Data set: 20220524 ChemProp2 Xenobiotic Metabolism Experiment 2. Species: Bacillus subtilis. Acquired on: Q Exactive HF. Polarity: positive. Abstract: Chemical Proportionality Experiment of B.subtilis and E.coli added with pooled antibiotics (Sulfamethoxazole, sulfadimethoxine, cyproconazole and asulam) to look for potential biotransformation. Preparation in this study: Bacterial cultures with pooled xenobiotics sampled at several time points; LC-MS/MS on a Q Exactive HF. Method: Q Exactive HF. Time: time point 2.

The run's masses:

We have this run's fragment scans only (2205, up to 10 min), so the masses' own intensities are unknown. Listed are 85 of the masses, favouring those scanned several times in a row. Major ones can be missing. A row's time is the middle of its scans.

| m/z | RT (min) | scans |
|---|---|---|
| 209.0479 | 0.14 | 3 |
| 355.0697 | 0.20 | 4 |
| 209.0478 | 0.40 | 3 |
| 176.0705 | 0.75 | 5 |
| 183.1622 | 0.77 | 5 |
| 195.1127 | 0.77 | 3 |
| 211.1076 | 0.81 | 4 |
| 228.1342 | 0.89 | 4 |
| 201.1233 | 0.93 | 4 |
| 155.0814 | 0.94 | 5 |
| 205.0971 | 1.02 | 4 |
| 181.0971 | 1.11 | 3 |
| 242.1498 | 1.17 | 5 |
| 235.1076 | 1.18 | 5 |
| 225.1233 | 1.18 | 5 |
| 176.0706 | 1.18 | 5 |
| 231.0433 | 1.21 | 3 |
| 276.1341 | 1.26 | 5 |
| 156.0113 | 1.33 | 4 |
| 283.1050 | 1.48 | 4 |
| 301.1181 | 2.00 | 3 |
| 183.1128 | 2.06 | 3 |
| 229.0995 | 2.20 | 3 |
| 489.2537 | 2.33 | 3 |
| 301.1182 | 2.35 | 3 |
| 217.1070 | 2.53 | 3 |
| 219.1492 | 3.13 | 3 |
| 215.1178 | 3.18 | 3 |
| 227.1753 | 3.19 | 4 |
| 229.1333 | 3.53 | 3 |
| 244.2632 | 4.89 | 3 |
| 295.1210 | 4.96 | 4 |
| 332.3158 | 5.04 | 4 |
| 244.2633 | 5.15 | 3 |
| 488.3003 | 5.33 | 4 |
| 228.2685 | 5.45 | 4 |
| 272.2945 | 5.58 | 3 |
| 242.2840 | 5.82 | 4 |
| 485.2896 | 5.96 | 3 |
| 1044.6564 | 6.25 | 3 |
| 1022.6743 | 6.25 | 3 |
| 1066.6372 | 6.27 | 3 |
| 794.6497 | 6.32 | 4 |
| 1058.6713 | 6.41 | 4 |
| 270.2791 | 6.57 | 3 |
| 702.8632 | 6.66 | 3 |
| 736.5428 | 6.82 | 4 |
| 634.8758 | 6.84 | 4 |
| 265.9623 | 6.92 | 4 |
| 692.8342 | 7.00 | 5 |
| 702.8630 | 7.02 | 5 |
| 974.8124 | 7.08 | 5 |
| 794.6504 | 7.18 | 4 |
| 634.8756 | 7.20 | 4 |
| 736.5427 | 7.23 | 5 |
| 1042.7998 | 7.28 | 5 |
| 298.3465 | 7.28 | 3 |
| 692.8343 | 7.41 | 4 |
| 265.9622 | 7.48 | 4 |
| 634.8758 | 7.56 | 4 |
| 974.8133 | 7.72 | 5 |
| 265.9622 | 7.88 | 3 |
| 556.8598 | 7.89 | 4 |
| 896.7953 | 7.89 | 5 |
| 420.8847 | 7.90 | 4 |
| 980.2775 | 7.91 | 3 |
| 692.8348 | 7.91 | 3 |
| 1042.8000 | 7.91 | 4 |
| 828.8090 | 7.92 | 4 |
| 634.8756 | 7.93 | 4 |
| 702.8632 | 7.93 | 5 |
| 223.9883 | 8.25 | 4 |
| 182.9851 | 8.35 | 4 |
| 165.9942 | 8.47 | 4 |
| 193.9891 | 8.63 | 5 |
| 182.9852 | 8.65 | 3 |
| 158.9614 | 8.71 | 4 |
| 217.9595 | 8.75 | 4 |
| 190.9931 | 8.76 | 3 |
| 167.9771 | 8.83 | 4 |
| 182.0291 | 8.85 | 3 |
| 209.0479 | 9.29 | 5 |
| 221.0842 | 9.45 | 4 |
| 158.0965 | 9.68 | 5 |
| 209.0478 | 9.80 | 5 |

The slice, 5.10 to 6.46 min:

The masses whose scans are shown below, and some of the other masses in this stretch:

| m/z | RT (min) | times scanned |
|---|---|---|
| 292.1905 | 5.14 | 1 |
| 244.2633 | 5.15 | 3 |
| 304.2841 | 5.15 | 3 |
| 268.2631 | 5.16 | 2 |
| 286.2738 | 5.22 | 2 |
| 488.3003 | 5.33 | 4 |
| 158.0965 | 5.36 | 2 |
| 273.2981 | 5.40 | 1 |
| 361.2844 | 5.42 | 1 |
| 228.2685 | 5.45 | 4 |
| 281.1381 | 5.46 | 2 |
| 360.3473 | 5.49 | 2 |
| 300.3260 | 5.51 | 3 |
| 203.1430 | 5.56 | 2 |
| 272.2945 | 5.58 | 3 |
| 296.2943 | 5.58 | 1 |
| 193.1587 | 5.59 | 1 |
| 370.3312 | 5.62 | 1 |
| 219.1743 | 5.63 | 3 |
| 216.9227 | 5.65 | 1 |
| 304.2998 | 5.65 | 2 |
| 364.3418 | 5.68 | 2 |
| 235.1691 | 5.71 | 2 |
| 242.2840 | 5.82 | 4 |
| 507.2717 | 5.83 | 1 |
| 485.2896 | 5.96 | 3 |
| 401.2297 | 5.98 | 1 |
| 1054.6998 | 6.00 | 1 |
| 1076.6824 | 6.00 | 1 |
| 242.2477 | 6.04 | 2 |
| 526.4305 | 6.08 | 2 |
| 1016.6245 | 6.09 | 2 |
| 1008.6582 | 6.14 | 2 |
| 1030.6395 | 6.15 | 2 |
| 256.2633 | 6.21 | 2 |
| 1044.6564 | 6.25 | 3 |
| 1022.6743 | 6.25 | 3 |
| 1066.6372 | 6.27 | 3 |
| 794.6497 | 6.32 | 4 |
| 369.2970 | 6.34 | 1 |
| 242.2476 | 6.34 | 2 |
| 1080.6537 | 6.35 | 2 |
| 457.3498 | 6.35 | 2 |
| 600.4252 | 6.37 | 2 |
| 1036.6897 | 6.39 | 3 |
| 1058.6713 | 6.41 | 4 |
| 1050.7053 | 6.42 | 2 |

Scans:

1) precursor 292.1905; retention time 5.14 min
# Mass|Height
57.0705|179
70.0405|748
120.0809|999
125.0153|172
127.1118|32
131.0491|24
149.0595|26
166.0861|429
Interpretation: [M+H]+ of C17H25NO3; best candidate, uncertain: Phe-C8:0, CCCCCCCC(=O)NC(Cc1ccccc1)C(=O)O.
Possible structures for C17H25NO3 [M+H]+ (probability): Phe-C8:0, CCCCCCCC(=O)NC(Cc1ccccc1)C(=O)O (69%) | not listed (31%)
Peaks: m/z 57.0705 C4H9+ | m/z 120.0809 C8H10N+ | m/z 166.0861 C9H12NO2+

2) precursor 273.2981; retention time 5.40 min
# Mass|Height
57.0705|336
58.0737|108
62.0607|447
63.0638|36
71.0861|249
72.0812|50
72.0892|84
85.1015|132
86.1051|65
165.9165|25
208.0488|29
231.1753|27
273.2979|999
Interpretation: Ion C17H38NO+, likely [M+H]+ of C17H37NO; structure open. What was isolated is the M+1 isotope of that ion.

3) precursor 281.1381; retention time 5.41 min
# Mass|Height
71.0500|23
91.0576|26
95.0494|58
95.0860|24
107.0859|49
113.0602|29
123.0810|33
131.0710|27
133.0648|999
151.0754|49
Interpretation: Ion C15H21O5+, likely [M+H]+ of C15H20O5; structure open.
Peaks: m/z 95.0494 C6H7O+ | m/z 107.0859 C8H11+ | m/z 133.0648 C9H9O+ | m/z 151.0754 C9H11O2+

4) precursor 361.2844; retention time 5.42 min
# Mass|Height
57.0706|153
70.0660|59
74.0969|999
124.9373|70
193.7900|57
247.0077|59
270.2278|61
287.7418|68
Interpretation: Candidate ion formulas, none certain: C22H37N2O2+, score 0.34. By mass alone: 74.0969 C4H12N+.

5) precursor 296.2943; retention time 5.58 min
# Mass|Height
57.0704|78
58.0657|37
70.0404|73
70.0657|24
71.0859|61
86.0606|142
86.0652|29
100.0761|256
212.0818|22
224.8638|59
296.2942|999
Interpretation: Best ion formula, uncertain: C19H38NO+.
Peaks: m/z 57.0704 C4H9+ | m/z 58.0657 C3H8N+ | m/z 70.0657 C4H8N+ | m/z 71.0859 C5H11+ | m/z 86.0606 C4H8NO+ | m/z 100.0761 C5H10NO+ | m/z 296.2942 C19H38NO+ precursor

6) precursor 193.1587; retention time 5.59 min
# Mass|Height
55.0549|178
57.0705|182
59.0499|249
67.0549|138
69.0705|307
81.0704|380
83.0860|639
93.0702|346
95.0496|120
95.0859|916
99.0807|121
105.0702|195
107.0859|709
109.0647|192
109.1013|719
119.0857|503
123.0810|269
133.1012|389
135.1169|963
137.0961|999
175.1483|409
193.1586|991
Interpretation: Ion C13H21O+, likely [M+H]+ of C13H20O; structure open.
Possible structures for C13H20O [M+H]+ (probability): beta-ionone, CC(=O)C=CC1=C(C)CCCC1(C)C (29%) | 2-methyl-3-(2,6,6-trimethylcyclohex-2-en-1-yl)prop-2-enal, CC(C=O)=CC1C(C)=CCCC1(C)C (4%) | 3a,6-dimethyl-6a-propan-2-yl-3,4-dihydro-1H-pentalen-2-one, CC1=CCC2(C)CC(=O)CC12C(C)C (4%) | CC(C)=C1CCC2(C)CC(=O)CC12C (3%) | not listed (60%)
Peaks: m/z 55.0549 C4H7+ | m/z 57.0705 C4H9+ | m/z 59.0499 C3H7O+ | m/z 67.0549 C5H7+ | m/z 69.0705 C5H9+ | m/z 81.0704 C6H9+ | m/z 83.0860 C6H11+ | m/z 93.0702 C7H9+ | m/z 95.0496 C6H7O+ | m/z 95.0859 C7H11+ | m/z 99.0807 C6H11O+ | m/z 105.0702 C8H9+ | m/z 107.0859 C8H11+ | m/z 109.0647 C7H9O+ | m/z 109.1013 C8H13+ | m/z 119.0857 C9H11+ | m/z 123.0810 C8H11O+ | m/z 133.1012 C10H13+ | m/z 135.1169 C10H15+ | m/z 137.0961 C9H13O+ | m/z 175.1483 C13H19+ | m/z 193.1586 C13H21O+ precursor

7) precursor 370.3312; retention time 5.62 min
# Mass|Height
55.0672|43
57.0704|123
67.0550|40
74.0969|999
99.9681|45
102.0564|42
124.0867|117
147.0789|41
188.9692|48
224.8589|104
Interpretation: Ion C22H44NO3+, likely [M+H]+ of C22H43NO3; structure open. A better scan would help confirm this.
Peaks: m/z 57.0704 C4H9+ | m/z 74.0969 C4H12N+

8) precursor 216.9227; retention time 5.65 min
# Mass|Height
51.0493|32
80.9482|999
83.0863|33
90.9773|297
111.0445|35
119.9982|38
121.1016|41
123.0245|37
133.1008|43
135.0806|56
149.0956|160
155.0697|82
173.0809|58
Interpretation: Reads as salt cluster ion (C2H2O4ClNa4+).

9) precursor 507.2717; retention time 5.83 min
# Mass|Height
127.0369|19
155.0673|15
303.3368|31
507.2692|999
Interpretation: Best ion formula, uncertain: C29H40NaO6+.
Peaks: m/z 127.0369 C4H8NaO3+ | m/z 155.0673 C6H12NaO3+ | m/z 507.2692 C29H40NaO6+ precursor

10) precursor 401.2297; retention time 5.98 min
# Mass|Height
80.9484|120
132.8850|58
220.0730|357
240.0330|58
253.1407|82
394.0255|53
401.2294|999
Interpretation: Best ion formula, uncertain: C22H34NaO5+.
Peaks: m/z 220.0730 C12H12O4+• | m/z 253.1407 C12H22NaO4+ | m/z 401.2294 C22H34NaO5+ precursor

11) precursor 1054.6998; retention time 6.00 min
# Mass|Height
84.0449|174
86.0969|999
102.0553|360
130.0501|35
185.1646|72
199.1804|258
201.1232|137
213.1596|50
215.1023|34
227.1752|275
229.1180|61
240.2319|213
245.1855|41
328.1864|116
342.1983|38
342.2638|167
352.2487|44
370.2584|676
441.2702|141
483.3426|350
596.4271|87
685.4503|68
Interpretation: Tentatively CCC(C)CCCCCCCCC(O)CC(=O)NC(CCC(=O)O)C(=O)NC(CC(C)C)C(=O)NC(CC(C)C)C(=O)NC(C(=O)NC(CC(=O)O)C(=O)NC(CC(C)C)C(=O)NC(CC(C)C)C(=O)O)C(C)C or a related isomer (C53H95N7O14, [M+H]+).
Possible structures for C53H95N7O14 [M+H]+ (probability): CCC(C)CCCCCCCCC(O)CC(=O)NC(CCC(=O)O)C(=O)NC(CC(C)C)C(=O)NC(CC(C)C)C(=O)NC(C(=O)NC(CC(=O)O)C(=O)NC(CC(C)C)C(=O)NC(CC(C)C)C(=O)O)C(C)C (19%) | CC(C)CCCCCCCCCC(O)CC(=O)NC(CCC(=O)O)C(=O)NC(CC(C)C)C(=O)NC(CC(C)C)C(=O)NC(C(=O)NC(CC(=O)O)C(=O)NC(CC(C)C)C(=O)NC(CC(C)C)C(=O)O)C(C)C (12%) | Gageostatin B, CCC(C)CC(C)CCCCCC(O)CC(=O)NC(CCC(=O)O)C(=O)NC(CC(C)C)C(=O)NC(CC(C)C)C(=O)NC(C(=O)NC(CC(=O)O)C(=O)NC(CC(C)C)C(=O)NC(CC(C)C)C(=O)O)C(C)C (5%) | not listed (64%)
Peaks: m/z 84.0449 C4H6NO+ | m/z 86.0969 C5H12N+ | m/z 102.0553 C4H8NO2+ | m/z 185.1646 C10H21N2O+ | m/z 199.1804 C11H23N2O+ | m/z 201.1232 C9H17N2O3+ | m/z 213.1596 C11H21N2O2+ | m/z 227.1752 C12H23N2O2+ | m/z 229.1180 C10H17N2O4+ | m/z 240.2319 C15H30NO+ | m/z 245.1855 C12H25N2O3+ | m/z 328.1864 C15H26N3O5+ | m/z 342.2638 C19H36NO4+ | m/z 352.2487 C20H34NO4+ | m/z 370.2584 C20H36NO5+ | m/z 483.3426 C26H47N2O6+

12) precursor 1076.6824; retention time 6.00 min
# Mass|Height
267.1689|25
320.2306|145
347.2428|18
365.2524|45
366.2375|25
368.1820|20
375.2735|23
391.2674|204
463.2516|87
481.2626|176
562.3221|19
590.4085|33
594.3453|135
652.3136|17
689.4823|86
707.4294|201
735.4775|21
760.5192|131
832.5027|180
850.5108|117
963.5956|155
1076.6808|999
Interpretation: Elutes with scan 11, and together they fit one molecule, C53H95N7O14, as [M+H]+ there and [M+Na]+ here. The ion is then C53H95N7NaO14+.
Possible structures for C53H95N7O14 [M+Na]+ (probability): CC(C)CCCCCCCCCC(O)CC(=O)NC(CCC(=O)O)C(=O)NC(CC(C)C)C(=O)NC(CC(C)C)C(=O)NC(C(=O)NC(CC(=O)O)C(=O)NC(CC(C)C)C(=O)NC(CC(C)C)C(=O)O)C(C)C (14%) | CCC(C)CCCCCCCCC(O)CC(=O)NC(CCC(=O)O)C(=O)NC(CC(C)C)C(=O)NC(CC(C)C)C(=O)NC(C(=O)NC(CC(=O)O)C(=O)NC(CC(C)C)C(=O)NC(CC(C)C)C(=O)O)C(C)C (13%) | Gageostatin B, CCC(C)CC(C)CCCCCC(O)CC(=O)NC(CCC(=O)O)C(=O)NC(CC(C)C)C(=O)NC(CC(C)C)C(=O)NC(C(=O)NC(CC(=O)O)C(=O)NC(CC(C)C)C(=O)NC(CC(C)C)C(=O)O)C(C)C (3%) | not listed (70%)
Peaks: m/z 320.2306 C16H31N3NaO2+ | m/z 365.2524 C17H34N4NaO3+ | m/z 368.1820 C17H26N3O6+ | m/z 707.4294 C32H64N2NaO13+ | m/z 850.5108 C36H73N7NaO14+ | m/z 1076.6808 C53H95N7NaO14+ precursor

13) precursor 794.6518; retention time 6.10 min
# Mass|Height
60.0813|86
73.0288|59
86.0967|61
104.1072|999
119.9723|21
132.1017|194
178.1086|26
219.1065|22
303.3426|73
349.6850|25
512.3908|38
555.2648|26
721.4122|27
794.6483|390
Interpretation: Best ion formula, uncertain: C47H88NO8+.
Peaks: m/z 60.0813 C3H10N+ | m/z 73.0288 C3H5O2+ | m/z 86.0967 C5H12N+ | m/z 104.1072 C5H14NO+ | m/z 132.1017 C6H14NO2+ | m/z 794.6483 C47H88NO8+ precursor

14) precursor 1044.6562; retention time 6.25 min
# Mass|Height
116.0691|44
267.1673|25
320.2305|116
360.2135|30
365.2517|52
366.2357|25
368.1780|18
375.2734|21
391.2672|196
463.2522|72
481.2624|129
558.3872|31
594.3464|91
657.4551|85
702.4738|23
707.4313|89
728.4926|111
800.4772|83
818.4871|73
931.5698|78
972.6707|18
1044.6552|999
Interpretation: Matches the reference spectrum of Surfactin B. Formula C52H91N7O13, ion [M+Na]+, structure CC(C)CCCCCCCCC1CC(=O)NC(CCC(=O)O)C(=O)NC(CC(C)C)C(=O)NC(CC(C)C)C(=O)NC(C(C)C)C(=O)NC(CC(=O)O)C(=O)NC(CC(C)C)C(=O)NC(CC(C)C)C(=O)O1. Chain isomers are possible.
Peaks: m/z 320.2305 C16H31N3NaO2+ | m/z 368.1780 C12H26N5O8+ | m/z 1044.6552 C52H91N7NaO13+ precursor

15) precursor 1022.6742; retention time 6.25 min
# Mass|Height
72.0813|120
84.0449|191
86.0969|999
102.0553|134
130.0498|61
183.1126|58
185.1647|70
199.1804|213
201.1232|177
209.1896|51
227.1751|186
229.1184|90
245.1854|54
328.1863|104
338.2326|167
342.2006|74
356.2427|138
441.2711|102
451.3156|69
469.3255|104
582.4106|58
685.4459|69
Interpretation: Appears at about the same time as scan 14, and the two masses fit one molecule, C52H91N7O13, as [M+Na]+ there and [M+H]+ here. That would make the ion C52H92N7O13+.
Peaks: m/z 72.0813 C4H10N+ | m/z 84.0449 C4H6NO+ | m/z 86.0969 C5H12N+ | m/z 102.0553 C4H8NO2+ | m/z 130.0498 C5H8NO3+ | m/z 183.1126 C9H15N2O2+ | m/z 185.1647 C10H21N2O+ | m/z 199.1804 C11H23N2O+ | m/z 201.1232 C9H17N2O3+ | m/z 209.1896 C14H25O+ | m/z 227.1751 C12H23N2O2+ | m/z 229.1184 C10H17N2O4+ | m/z 245.1854 C12H25N2O3+ | m/z 328.1863 C15H26N3O5+ | m/z 338.2326 C19H32NO4+ | m/z 356.2427 C19H34NO5+ | m/z 441.2711 C21H37N4O6+ | m/z 582.4106 C31H56N3O7+

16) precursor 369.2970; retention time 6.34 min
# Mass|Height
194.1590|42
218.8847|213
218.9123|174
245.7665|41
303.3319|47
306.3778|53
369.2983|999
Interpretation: Ion formula C20H42NaO4+; adduct and structure open. Another ion of the same compound would help confirm this.

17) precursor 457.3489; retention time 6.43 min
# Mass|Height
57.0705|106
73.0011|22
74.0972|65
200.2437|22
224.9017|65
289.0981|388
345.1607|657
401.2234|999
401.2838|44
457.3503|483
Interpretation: Best ion formula, uncertain: C24H50NaO6+. Another ion of the same compound would help confirm this. Much of the strong signal is not assigned to this ion.

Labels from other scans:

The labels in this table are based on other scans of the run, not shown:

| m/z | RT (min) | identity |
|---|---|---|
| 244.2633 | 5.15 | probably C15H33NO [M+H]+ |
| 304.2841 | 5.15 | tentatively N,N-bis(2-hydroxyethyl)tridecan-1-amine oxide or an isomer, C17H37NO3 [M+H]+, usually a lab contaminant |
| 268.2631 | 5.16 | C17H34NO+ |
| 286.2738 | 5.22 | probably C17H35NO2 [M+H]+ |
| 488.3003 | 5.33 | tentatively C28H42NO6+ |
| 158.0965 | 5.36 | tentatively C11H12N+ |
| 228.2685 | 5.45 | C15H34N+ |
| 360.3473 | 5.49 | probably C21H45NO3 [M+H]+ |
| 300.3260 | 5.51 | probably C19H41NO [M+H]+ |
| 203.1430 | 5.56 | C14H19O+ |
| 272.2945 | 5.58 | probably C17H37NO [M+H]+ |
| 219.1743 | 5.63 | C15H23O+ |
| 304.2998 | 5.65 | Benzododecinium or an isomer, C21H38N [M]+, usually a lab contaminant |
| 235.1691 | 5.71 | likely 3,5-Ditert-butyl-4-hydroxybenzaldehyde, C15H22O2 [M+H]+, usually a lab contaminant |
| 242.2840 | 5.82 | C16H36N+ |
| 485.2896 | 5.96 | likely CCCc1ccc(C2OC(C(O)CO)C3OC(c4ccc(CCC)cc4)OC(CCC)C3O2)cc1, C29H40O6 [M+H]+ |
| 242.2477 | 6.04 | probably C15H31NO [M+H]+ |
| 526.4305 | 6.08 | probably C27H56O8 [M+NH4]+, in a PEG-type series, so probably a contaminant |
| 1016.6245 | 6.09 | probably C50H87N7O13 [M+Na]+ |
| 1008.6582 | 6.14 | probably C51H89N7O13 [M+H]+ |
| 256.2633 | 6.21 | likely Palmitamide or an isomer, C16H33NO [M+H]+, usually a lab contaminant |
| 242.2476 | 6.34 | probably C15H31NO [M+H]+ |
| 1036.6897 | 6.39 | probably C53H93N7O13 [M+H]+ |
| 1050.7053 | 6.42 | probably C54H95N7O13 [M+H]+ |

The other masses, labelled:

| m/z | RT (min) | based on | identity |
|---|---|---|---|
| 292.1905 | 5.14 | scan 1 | tentatively Phe-C8:0, C17H25NO3 [M+H]+ |
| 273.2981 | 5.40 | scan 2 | perhaps an isotope peak of C17H38NO+ |
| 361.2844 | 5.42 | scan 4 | unassigned |
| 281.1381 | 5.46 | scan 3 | probably C15H20O5 [M+H]+ |
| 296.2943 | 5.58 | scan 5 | tentatively C19H38NO+ |
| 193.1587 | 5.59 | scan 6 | probably C13H20O [M+H]+ |
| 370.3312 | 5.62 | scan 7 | probably C22H43NO3 [M+H]+ |
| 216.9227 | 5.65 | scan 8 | probably a salt cluster ion |
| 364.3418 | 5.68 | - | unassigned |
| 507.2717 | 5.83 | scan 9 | tentatively C29H40NaO6+ |
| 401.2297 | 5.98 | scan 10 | tentatively C22H34NaO5+ |
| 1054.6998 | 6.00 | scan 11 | tentatively CCC(C)CCCCCCCCC(O)CC(=O)NC(CCC(=O)O)C(=O)NC(CC(C)C)C(=O)NC(CC(C)C)C(=O)NC(C(=O)NC(CC(=O)O)C(=O)NC(CC(C)C)C(=O)NC(CC(C)C)C(=O)O)C(C)C or an isomer, C53H95N7O14 [M+H]+ |
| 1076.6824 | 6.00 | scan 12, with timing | probably [M+Na]+ of the molecule that gives 1054.6998 (C53H95N7O14) |
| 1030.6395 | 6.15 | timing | probably [M+Na]+ of the molecule that gives 1008.6582 (C51H89N7O13) |
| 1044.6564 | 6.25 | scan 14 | putatively Surfactin B or an isomer, C52H91N7O13 [M+Na]+ |
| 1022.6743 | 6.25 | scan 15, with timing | probably [M+H]+ of the molecule that gives 1044.6564 (putatively Surfactin B or an isomer) |
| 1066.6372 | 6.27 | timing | probably [M+2Na-H]+ of the molecule that gives 1044.6564 (putatively Surfactin B or an isomer) |
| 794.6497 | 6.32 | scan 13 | tentatively C47H88NO8+ |
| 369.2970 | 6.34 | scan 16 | probably C20H42NaO4+ |
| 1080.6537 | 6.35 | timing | probably [M+2Na-H]+ of the molecule that gives 1036.6897 (C53H93N7O13) |
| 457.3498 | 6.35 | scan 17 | tentatively C24H50NaO6+ (the spectrum may be mixed) |
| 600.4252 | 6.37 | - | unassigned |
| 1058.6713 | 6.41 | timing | probably [M+Na]+ of the molecule that gives 1036.6897 (C53H93N7O13) |

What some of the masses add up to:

- At 6.00 min, 2 masses probably come from one molecule, tentatively CCC(C)CCCCCCCCC(O)CC(=O)NC(CCC(=O)O)C(=O)NC(CC(C)C)C(=O)NC(CC(C)C)C(=O)NC(C(=O)NC(CC(=O)O)C(=O)NC(CC(C)C)C(=O)NC(CC(C)C)C(=O)O)C(C)C or an isomer (C53H95N7O14): 1054.6998 [M+H]+ and 1076.6824 [M+Na]+.
- At 6.14 min, 2 masses probably come from one molecule, C51H89N7O13: 1008.6582 [M+H]+ and 1030.6395 [M+Na]+.
- At 6.25 min, 3 masses probably come from one molecule, putatively Surfactin B or an isomer (C52H91N7O13): 1044.6564 [M+Na]+, 1022.6743 [M+H]+ and 1066.6372 [M+2Na-H]+.
- At 6.39 min, 3 masses probably come from one molecule, C53H93N7O13: 1036.6897 [M+H]+, 1058.6713 [M+Na]+ and 1080.6537 [M+2Na-H]+.